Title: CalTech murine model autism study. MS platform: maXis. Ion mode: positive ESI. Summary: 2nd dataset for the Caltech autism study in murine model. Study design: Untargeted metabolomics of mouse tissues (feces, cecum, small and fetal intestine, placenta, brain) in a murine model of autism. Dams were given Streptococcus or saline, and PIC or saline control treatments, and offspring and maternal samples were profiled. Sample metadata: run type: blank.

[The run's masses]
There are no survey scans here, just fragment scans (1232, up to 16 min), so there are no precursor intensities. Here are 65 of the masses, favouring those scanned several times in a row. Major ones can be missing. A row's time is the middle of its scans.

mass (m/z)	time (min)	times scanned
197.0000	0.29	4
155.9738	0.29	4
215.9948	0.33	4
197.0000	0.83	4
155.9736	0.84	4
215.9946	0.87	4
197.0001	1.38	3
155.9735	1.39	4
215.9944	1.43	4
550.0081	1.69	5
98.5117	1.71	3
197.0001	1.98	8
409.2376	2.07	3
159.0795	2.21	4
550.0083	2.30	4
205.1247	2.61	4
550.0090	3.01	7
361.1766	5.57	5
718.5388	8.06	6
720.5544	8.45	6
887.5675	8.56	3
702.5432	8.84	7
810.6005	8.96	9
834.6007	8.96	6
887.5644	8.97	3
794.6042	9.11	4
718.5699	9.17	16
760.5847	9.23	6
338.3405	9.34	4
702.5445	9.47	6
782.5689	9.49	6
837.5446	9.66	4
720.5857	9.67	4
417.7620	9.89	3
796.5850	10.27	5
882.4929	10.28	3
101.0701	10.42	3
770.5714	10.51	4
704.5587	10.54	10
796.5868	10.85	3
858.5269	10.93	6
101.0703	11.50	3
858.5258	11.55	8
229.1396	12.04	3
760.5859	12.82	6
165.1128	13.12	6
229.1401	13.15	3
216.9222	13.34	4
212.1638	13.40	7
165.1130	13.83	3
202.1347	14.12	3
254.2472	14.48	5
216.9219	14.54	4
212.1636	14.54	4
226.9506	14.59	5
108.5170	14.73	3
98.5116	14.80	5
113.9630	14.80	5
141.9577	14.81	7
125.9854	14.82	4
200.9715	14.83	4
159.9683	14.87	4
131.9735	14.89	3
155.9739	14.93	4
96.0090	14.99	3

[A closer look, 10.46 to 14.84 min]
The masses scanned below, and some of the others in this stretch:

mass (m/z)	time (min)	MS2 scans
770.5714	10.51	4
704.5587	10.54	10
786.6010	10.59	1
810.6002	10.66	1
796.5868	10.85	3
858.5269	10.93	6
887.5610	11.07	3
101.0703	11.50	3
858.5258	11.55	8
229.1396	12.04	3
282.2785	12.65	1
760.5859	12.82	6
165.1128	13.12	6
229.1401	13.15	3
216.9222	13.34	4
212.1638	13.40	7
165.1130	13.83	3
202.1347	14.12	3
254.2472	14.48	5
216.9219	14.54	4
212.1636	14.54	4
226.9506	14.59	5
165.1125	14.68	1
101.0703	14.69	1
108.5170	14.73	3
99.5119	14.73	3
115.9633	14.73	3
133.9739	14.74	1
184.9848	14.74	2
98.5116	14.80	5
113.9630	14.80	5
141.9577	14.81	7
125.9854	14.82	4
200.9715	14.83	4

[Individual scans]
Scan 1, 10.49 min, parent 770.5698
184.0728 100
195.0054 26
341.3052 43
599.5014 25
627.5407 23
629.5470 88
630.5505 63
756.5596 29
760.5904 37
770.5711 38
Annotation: Ion formula C43H81NO8P+; adduct and structure open. (p = 0.96). Class: Glycerophospholipids.
Assigned peaks: m/z 184.0728 C5H15NO4P+ | m/z 195.0054 C5H8O6P+ | m/z 341.3052 C21H41O3+ | m/z 599.5014 C39H67O4+ | m/z 629.5470 C41H73O4+ | m/z 770.5711 C43H81NO8P+ (precursor)

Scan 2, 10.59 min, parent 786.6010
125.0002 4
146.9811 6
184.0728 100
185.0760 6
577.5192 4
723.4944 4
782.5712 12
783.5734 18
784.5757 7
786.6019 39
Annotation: Ion formula C44H85NO8P+; adduct and structure open. (p = 1.00). Class: Glycerophospholipids.
Assigned peaks: m/z 184.0728 C5H15NO4P+ | m/z 786.6019 C44H85NO8P+ (precursor)

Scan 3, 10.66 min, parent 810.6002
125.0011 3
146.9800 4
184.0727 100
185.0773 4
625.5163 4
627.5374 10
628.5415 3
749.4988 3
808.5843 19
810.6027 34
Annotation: C46H85NO8P+; most likely C46H84NO8P as [M+H]+. No structure assigned. (p = 0.93). Class: Glycerophospholipids.
Assigned peaks: m/z 184.0727 C5H15NO4P+ | m/z 810.6027 C46H85NO8P+ (precursor)

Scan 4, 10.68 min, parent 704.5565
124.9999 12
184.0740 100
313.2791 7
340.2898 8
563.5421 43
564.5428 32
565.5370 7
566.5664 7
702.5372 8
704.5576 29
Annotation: Tentative composition C39H79NO7P+. (p = 0.79). Class: Glycerophospholipids.
Assigned peaks: m/z 124.9999 C2H6O4P+ | m/z 563.5421 C37H71O3+ | m/z 704.5576 C39H79NO7P+ (precursor)

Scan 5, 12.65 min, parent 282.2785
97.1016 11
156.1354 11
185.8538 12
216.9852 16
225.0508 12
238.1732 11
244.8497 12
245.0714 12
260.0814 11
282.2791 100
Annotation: Tentative composition C18H36NO+.

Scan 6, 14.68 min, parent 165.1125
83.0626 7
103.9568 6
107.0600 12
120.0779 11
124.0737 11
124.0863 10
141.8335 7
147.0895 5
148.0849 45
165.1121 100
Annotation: Tentative composition C8H13N4+. A better scan would help confirm this.

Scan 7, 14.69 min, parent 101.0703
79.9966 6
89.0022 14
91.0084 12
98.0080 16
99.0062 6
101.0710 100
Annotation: Tentative composition C4H9N2O+. A better scan would help confirm this.

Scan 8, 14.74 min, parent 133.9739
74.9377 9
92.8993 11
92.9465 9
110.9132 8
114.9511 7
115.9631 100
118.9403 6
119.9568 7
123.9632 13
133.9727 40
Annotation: Likely inorganic or metal-containing ion. (p = 0.80)

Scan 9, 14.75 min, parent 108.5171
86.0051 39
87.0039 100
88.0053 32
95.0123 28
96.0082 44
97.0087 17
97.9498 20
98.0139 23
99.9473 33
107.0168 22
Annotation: No confident match or formula.

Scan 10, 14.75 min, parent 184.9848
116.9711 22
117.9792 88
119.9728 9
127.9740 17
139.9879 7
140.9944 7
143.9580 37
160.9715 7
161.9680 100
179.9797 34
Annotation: Likely inorganic or metal-containing ion. (p = 0.80)

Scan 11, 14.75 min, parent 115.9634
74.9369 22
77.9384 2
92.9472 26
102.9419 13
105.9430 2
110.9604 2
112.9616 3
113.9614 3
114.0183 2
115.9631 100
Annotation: Likely inorganic or metal-containing ion. (p = 0.80)

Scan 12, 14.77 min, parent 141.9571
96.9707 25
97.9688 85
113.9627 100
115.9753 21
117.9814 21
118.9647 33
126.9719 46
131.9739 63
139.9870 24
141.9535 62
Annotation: Likely inorganic or metal-containing ion. (p = 0.80)

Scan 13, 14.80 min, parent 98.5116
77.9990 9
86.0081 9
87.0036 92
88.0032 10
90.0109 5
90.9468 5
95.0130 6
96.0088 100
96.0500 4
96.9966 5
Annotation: Not annotated.

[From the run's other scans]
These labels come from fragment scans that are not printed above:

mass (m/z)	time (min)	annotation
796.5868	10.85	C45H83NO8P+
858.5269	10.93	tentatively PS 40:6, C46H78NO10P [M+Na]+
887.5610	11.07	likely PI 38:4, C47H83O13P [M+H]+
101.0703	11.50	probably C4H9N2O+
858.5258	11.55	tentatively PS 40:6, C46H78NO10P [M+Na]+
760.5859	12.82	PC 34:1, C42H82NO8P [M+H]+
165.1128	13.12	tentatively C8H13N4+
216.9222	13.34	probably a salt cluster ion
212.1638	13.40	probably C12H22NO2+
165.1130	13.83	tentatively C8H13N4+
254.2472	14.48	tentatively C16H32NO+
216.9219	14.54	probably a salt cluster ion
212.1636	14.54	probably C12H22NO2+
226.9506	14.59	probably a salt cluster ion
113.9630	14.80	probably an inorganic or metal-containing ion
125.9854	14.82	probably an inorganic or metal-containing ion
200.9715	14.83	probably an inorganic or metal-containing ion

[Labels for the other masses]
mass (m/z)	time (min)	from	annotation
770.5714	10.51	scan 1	C43H81NO8P+
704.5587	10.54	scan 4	tentatively C39H79NO7P+
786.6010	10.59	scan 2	C44H85NO8P+
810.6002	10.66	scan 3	probably C46H84NO8P [M+H]+
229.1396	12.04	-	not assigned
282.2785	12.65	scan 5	tentatively C18H36NO+
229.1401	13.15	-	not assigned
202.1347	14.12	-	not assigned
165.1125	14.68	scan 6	tentatively C8H13N4+
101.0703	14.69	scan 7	tentatively C4H9N2O+
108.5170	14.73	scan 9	not assigned
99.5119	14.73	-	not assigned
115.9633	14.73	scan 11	probably an inorganic or metal-containing ion
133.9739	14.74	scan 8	probably an inorganic or metal-containing ion
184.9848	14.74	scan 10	probably an inorganic or metal-containing ion
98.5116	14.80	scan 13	not assigned
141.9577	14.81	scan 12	probably an inorganic or metal-containing ion